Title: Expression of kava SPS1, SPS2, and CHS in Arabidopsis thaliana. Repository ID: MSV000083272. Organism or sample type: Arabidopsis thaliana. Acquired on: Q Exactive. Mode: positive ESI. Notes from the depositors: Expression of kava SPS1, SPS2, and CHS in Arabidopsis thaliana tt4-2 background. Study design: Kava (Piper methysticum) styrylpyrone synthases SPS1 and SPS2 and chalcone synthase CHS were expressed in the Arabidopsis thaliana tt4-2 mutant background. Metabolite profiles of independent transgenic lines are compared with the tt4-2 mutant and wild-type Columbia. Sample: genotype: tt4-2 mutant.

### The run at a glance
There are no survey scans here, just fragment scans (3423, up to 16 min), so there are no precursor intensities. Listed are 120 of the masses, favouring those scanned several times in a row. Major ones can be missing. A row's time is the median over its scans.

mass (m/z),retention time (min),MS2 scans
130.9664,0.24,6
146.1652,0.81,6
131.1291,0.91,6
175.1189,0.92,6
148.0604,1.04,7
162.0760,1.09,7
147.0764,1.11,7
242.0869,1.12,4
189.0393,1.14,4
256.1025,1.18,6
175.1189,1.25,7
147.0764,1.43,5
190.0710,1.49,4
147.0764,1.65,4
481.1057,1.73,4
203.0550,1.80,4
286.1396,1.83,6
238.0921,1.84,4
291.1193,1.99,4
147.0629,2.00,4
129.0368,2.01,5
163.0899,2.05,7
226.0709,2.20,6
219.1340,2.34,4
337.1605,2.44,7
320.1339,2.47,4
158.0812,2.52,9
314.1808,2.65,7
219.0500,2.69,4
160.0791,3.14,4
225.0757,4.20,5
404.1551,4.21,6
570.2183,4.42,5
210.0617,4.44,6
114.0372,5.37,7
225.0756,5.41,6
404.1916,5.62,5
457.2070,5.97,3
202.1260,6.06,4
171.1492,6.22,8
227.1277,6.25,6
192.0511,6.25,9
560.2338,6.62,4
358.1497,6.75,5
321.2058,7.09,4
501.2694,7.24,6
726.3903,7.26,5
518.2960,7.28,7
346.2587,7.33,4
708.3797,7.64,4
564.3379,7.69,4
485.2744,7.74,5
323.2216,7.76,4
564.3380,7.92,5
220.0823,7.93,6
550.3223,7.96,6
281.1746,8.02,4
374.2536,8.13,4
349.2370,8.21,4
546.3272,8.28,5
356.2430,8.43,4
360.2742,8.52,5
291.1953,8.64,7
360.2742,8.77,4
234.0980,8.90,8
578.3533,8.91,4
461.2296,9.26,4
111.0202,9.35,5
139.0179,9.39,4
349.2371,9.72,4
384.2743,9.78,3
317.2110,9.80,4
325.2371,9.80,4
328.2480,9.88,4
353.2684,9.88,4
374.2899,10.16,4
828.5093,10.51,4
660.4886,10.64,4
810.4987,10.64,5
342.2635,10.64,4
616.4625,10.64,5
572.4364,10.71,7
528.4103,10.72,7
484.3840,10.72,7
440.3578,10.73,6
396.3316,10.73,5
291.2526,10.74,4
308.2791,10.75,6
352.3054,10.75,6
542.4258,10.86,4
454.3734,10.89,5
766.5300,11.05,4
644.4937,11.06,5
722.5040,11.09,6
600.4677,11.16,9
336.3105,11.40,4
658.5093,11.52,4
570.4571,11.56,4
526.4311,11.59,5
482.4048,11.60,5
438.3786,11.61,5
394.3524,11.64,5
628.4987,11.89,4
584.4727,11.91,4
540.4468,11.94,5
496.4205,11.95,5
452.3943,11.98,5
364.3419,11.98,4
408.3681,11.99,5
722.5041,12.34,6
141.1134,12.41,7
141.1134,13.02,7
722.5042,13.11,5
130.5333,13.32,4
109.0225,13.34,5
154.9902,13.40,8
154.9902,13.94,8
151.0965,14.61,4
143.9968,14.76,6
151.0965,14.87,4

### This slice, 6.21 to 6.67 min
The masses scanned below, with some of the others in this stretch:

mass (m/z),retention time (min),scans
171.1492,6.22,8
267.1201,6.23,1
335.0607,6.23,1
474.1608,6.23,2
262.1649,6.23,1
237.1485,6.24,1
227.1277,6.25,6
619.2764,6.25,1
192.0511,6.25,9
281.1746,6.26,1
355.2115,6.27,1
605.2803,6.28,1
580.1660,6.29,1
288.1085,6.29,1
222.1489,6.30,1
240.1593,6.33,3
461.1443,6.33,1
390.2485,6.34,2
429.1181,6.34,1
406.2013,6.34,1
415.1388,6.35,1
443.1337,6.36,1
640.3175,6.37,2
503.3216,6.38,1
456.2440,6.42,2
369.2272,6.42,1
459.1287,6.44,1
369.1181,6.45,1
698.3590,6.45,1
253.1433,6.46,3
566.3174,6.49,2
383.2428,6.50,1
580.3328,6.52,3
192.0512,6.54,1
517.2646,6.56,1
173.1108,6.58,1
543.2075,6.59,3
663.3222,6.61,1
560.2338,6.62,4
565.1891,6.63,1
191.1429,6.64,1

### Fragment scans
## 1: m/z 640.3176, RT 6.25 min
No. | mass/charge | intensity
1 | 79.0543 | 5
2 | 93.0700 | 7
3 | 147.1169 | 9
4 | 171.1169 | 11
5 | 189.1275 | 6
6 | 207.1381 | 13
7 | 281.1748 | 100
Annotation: Assigned ions: 281.1748 C16H25O4+, 207.1381 C13H19O2+, 171.1169 C13H15+, 147.1169 C11H15+. Ion C28H50NO15+, likely [M+NH4]+ of C28H46O15; structure open. (p = 0.98)

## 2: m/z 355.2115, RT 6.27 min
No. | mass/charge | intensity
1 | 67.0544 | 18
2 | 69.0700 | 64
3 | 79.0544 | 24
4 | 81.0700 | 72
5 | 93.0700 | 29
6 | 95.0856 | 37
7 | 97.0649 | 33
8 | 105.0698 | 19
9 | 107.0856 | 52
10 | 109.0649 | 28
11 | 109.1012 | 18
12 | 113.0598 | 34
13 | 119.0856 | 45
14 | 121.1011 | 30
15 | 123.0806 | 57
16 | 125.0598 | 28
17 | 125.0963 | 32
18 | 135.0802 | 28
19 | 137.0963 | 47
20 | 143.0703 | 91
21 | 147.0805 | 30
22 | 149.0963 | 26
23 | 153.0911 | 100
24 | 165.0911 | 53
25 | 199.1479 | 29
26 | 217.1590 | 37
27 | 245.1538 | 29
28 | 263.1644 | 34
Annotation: Assigned ions: 153.0911 C9H13O2+, 143.0703 C7H11O3+, 81.0700 C6H9+. Ion formula C19H31O6+; adduct and structure open. (p = 0.97)

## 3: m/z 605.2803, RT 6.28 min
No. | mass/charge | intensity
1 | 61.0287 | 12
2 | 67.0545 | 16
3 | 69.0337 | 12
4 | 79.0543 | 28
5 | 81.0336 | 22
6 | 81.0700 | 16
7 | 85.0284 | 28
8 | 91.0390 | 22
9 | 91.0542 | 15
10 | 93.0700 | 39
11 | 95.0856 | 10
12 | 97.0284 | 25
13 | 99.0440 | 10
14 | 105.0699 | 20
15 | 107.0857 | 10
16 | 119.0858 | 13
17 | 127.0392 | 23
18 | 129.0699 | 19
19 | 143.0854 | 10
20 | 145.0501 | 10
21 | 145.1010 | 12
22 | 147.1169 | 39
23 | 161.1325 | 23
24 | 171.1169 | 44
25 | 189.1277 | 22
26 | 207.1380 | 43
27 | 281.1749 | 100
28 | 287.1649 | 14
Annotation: Fragments: 281.1749 C16H25O4+, 207.1380 C13H19O2+, 171.1169 C13H15+, 147.1169 C11H15+, 93.0700 C7H9+, 85.0284 C4H5O2+. Ion formula C28H45O14+; adduct and structure open. (p = 0.94)

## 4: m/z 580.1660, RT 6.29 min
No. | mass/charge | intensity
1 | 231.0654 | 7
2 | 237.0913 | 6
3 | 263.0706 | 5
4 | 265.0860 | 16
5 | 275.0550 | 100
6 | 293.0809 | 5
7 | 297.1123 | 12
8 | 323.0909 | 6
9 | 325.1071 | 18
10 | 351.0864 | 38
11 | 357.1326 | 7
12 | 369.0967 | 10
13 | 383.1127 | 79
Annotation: Assigned ions: 383.1127 C21H19O7+, 351.0864 C20H15O6+, 325.1071 C19H17O5+, 275.0550 C14H11O6+. Best ion formula, uncertain: C26H30NO14+. (p = 0.58)

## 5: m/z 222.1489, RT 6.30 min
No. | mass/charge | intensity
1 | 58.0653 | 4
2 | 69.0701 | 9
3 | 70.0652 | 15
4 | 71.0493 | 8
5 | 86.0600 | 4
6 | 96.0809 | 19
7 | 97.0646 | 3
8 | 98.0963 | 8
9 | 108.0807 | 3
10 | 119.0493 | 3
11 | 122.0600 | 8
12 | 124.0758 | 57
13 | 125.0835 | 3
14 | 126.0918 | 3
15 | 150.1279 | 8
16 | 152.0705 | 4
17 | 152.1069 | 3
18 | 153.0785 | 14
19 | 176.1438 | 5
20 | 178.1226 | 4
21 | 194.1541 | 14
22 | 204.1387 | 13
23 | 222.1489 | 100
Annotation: Assigned ions: 124.0758 C7H10NO+, 96.0809 C6H10N+. Ion formula C13H20NO2+; adduct and structure open. (p = 0.98)

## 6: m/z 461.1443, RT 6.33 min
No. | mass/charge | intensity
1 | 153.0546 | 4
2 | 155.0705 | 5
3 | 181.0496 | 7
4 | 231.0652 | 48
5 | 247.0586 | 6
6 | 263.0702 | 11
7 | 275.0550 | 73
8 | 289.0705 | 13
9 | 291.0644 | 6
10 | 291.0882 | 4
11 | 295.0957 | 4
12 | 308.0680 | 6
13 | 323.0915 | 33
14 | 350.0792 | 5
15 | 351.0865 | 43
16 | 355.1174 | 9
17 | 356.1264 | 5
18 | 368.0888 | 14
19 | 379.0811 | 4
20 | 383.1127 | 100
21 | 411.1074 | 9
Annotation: Fragment formulas: 383.1127 C21H19O7+, 275.0550 C14H11O6+, 231.0652 C13H11O4+. Ion C23H25O10+, likely [M+H]+ of C23H24O10; structure open. (p = 0.98).
Candidates for C23H24O10 [M+H]+, with the chance of each:
- COC(=O)C1C(C(=O)O)=Cc2cc(OC)c(O)c(OC)c2C1c1cc(OC)c(O)c(OC)c1 (in silico) 0.11
- none of these 0.89

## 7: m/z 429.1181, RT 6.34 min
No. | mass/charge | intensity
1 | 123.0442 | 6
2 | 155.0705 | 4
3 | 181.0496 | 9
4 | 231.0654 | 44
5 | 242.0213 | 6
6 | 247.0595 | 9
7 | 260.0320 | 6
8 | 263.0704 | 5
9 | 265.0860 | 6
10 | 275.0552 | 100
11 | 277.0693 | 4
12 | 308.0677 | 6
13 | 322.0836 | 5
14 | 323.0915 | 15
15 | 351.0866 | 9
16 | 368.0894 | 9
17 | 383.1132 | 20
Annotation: Assigned product ions: 275.0552 C14H11O6+, 231.0654 C13H11O4+. Ion formula C22H21O9+; adduct and structure open. (p = 1.00)

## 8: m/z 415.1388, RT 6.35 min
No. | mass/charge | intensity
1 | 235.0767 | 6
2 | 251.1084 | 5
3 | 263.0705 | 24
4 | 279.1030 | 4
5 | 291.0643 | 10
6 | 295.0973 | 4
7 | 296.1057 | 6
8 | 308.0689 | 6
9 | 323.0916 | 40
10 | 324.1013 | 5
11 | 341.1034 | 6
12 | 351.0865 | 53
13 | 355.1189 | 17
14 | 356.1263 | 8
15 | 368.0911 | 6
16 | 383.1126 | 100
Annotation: Assigned ions: 383.1126 C21H19O7+, 351.0865 C20H15O6+. Ion C22H23O8+, likely [M+H]+ of C22H22O8; structure open. (p = 0.97).
Candidates for C22H22O8 [M+H]+, with the chance of each:
- COC(=O)C=Cc1cc(OC)c2c(c1)C(C(=O)OC)C(c1ccc(O)c(OC)c1)O2 0.11
- COC(=O)C=Cc1cc(C=CC(=O)OC)c(C=CC(=O)OC)cc1C=CC(=O)OC 0.04
- COC(=O)C=Cc1cc(OC)c(O)c(-c2cc(C=CC(=O)OC)cc(OC)c2O)c1 0.03
- none of these 0.82

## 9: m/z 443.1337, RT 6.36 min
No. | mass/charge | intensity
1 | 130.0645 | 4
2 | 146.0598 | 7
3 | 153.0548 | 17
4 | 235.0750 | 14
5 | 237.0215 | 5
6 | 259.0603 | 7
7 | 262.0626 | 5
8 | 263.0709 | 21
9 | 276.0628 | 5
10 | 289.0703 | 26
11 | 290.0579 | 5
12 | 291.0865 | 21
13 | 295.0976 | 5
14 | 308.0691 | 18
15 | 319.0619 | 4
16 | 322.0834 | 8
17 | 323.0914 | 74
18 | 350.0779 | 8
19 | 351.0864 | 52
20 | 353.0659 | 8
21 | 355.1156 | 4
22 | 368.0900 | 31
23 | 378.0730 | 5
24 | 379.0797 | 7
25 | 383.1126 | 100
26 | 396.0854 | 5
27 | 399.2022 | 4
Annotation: Comes out with scan 6, and together they fit one molecule, C23H24O10, as [M+H]+ there and [M+H-H2O]+ here. The ion is then C23H23O9+.

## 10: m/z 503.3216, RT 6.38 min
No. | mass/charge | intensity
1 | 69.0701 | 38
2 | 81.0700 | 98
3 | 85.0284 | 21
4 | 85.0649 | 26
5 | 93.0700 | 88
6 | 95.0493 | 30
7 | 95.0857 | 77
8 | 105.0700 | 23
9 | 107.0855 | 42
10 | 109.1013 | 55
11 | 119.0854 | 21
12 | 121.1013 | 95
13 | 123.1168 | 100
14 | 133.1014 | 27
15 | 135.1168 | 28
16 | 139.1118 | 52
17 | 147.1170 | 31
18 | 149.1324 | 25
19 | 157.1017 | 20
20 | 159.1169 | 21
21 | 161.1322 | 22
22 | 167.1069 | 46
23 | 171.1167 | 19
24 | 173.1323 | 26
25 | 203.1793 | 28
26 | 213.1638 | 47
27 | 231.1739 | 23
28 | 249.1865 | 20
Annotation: Peaks explained: 123.1168 C9H15+, 121.1013 C9H13+, 81.0700 C6H9+. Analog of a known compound (C=C1C(OC2OC(CO)C(O)C(O)C2O)CC2C(C)(C)C(O)CCC2(C)C1CCC(C)=CCO); mass difference +18.0106, +H2O. That gives C26H47O9+. The link is tentative.

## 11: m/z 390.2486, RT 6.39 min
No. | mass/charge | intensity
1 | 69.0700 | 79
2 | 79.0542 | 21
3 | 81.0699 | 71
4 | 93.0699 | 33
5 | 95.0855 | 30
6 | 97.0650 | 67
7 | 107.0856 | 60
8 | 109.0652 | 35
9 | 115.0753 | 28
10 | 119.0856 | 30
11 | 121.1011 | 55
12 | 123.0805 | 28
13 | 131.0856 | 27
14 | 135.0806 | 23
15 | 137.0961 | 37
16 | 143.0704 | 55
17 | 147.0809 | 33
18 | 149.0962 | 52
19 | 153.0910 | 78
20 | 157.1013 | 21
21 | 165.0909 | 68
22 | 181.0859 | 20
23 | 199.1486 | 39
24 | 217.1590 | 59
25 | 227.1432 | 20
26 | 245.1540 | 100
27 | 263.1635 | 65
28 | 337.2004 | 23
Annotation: Assigned ions: 245.1540 C16H21O2+, 153.0910 C9H13O2+, 81.0699 C6H9+, 69.0700 C5H9+. Ion C19H36NO7+, likely [M+NH4]+ of C19H32O7; structure open. (p = 0.99)

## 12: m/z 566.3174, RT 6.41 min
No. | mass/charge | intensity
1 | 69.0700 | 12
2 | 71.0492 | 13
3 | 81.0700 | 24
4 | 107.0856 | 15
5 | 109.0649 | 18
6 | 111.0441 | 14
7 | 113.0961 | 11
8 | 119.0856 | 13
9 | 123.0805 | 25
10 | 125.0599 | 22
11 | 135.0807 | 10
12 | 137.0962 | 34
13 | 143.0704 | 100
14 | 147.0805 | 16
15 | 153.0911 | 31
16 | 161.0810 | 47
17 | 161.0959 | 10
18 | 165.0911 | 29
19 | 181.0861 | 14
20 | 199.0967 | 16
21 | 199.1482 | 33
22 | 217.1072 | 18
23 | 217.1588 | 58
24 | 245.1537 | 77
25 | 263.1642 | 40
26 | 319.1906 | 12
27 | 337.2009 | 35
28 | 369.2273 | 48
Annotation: Fragments: 245.1537 C16H21O2+, 143.0704 C7H11O3+. Ion C26H48NO12+, likely [M+NH4]+ of C26H44O12; structure open. (p = 0.99)

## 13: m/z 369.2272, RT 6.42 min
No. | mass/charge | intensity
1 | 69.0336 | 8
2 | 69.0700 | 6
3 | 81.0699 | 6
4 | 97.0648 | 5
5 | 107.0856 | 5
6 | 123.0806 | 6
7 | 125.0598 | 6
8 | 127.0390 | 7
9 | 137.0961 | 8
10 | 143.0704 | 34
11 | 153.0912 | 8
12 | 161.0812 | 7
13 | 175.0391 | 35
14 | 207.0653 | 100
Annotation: Formula candidates: C20H33O6+, score 0.59. If C20H33O6+: assigned product ions: 175.0391 C10H7O3+, 153.0912 C9H13O2+, 143.0704 C7H11O3+, 137.0961 C9H13O+.

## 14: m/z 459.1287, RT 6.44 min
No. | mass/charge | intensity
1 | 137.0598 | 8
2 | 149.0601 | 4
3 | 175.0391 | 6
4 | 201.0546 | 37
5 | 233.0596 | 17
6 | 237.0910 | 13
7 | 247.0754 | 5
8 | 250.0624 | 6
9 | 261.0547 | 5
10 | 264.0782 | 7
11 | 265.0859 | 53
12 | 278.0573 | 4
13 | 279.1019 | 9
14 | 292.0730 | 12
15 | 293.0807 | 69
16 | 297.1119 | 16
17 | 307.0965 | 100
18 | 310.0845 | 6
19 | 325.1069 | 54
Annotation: Ion C23H23O10+, likely [M+H]+ of C23H22O10; structure open. (p = 0.98)

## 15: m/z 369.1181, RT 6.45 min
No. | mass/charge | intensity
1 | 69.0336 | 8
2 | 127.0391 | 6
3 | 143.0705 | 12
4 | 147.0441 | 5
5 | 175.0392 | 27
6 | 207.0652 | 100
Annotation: Assigned ions: 207.0652 C11H11O4+, 175.0392 C10H7O3+, 147.0441 C9H7O2+, 143.0705 C7H11O3+, 127.0391 C6H7O3+, 69.0336 C4H5O+. Ion formula C17H21O9+; adduct and structure open. (p = 1.00) Likely class: Cinnamic acids and derivatives.

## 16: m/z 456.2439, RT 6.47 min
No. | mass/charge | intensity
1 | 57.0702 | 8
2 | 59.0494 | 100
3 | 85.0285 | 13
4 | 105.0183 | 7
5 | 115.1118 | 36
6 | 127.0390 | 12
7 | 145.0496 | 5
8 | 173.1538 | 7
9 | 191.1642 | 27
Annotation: Fragments: 115.1118 C7H15O+, 59.0494 C3H7O+. Ion C19H38NO11+, likely [M+NH4]+ of C19H34O11; structure open. (p = 0.99) Likely class: Fatty Acyls.

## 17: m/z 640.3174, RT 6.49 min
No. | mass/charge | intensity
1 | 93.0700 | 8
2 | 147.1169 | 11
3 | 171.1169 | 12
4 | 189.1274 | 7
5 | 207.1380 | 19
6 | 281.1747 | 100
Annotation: Fragments: 281.1747 C16H25O4+, 207.1380 C13H19O2+, 171.1169 C13H15+, 147.1169 C11H15+. Ion C28H50NO15+, likely [M+NH4]+ of C28H46O15; structure open. (p = 0.97)

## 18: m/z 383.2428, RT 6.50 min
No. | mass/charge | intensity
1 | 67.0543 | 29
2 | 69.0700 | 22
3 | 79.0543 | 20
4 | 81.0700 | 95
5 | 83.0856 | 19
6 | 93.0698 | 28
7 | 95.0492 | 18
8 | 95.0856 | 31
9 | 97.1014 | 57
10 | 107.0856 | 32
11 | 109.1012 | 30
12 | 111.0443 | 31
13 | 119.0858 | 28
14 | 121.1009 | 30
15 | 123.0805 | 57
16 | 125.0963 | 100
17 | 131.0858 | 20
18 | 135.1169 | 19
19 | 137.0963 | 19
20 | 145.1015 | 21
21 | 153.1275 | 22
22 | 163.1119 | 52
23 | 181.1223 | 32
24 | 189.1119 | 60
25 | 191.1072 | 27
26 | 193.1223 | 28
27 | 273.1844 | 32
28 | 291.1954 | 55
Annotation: Peaks explained: 291.1954 C18H27O3+, 189.1119 C9H17O4+, 125.0963 C8H13O+, 123.0805 C8H11O+, 97.1014 C7H13+, 81.0700 C6H9+. Ion formula C21H35O6+; adduct and structure open. (p = 1.00)

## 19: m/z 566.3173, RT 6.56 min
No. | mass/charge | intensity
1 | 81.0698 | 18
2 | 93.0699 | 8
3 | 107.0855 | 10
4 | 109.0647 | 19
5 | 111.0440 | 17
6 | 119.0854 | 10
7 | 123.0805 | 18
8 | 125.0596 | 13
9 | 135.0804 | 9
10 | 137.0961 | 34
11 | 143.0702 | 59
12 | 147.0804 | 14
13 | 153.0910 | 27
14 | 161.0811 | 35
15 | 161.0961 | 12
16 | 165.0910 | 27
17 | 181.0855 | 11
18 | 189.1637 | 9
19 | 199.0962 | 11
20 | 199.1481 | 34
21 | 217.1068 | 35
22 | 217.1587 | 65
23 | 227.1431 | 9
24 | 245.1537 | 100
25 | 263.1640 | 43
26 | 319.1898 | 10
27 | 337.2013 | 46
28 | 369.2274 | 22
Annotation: Peaks explained: 245.1537 C16H21O2+, 217.1587 C15H21O+, 143.0702 C7H11O3+. Ion C26H48NO12+, likely [M+NH4]+ of C26H44O12; structure open. (p = 0.99)

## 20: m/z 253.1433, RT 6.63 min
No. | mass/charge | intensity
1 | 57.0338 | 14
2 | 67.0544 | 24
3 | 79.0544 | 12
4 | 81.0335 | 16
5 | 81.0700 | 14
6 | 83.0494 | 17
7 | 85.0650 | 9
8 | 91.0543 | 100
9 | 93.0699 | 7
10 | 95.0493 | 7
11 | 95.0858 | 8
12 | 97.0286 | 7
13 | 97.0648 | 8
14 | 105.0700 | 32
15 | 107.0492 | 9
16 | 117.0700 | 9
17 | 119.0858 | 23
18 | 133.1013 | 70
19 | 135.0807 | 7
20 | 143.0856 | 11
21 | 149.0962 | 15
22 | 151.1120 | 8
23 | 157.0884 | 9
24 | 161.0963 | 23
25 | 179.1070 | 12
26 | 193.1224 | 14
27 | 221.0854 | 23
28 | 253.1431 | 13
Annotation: Assigned ions: 133.1013 C10H13+, 105.0700 C8H9+, 91.0543 C7H7+. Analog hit: Jasmonic acid | CCC=CCC1C(=O)CCC1CC(=O)O | [M+H]+ | delta +42.0106 | +C2H2O. Formula C14H20O4, [M+H]+. The link is tentative.

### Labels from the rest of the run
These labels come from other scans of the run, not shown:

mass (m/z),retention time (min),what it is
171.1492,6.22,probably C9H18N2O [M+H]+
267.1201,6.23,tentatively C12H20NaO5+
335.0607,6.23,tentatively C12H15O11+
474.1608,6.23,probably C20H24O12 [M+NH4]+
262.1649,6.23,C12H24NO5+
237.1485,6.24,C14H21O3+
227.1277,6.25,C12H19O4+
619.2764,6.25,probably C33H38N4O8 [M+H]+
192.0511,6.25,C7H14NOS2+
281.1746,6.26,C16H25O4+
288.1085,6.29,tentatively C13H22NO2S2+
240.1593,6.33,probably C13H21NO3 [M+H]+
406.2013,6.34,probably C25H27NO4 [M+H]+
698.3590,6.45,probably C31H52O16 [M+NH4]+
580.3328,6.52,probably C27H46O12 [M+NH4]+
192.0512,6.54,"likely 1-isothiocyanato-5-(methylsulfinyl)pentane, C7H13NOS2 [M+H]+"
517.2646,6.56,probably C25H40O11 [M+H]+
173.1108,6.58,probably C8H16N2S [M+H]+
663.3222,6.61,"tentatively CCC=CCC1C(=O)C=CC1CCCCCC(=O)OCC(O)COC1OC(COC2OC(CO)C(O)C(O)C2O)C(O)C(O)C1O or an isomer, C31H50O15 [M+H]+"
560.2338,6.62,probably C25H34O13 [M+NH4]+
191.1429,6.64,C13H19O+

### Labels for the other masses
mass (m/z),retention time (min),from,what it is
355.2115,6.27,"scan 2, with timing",probably [M+H-H2O]+ of the molecule that gives 390.2485 (C19H32O7)
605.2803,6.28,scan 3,C28H45O14+
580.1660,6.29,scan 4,tentatively C26H30NO14+
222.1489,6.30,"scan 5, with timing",probably [M+H-H2O]+ of the molecule that gives 240.1593 (C13H21NO3)
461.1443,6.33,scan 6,probably C23H24O10 [M+H]+
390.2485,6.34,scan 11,probably C19H32O7 [M+NH4]+
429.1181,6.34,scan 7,C22H21O9+
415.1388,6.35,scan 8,probably C22H22O8 [M+H]+
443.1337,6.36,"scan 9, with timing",probably [M+H-H2O]+ of the molecule that gives 461.1443 (C23H24O10)
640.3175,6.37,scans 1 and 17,probably C28H46O15 [M+NH4]+
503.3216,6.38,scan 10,C26H47O9+
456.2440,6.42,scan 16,probably C19H34O11 [M+NH4]+
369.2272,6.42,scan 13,no label
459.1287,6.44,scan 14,probably C23H22O10 [M+H]+
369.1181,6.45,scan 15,C17H21O9+
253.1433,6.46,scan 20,probably C14H20O4 [M+H]+
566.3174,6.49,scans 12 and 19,probably C26H44O12 [M+NH4]+
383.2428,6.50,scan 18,C21H35O6+
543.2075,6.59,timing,probably [M+H]+ of the molecule that gives 560.2338 (C25H34O13)
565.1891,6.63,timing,probably [M+Na]+ of the molecule that gives 560.2338 (C25H34O13)

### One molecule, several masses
- At 6.33 min, 2 masses probably come from one molecule, C13H21NO3: 240.1593 [M+H]+ and 222.1489 [M+H-H2O]+.
- At 6.33 min, 2 masses probably come from one molecule, C23H24O10: 461.1443 [M+H]+ and 443.1337 [M+H-H2O]+.
- At 6.34 min, 2 masses probably come from one molecule, C19H32O7: 390.2485 [M+NH4]+ and 355.2115 [M+H-H2O]+.
- At 6.62 min, 3 masses probably come from one molecule, C25H34O13: 560.2338 [M+NH4]+, 543.2075 [M+H]+ and 565.1891 [M+Na]+.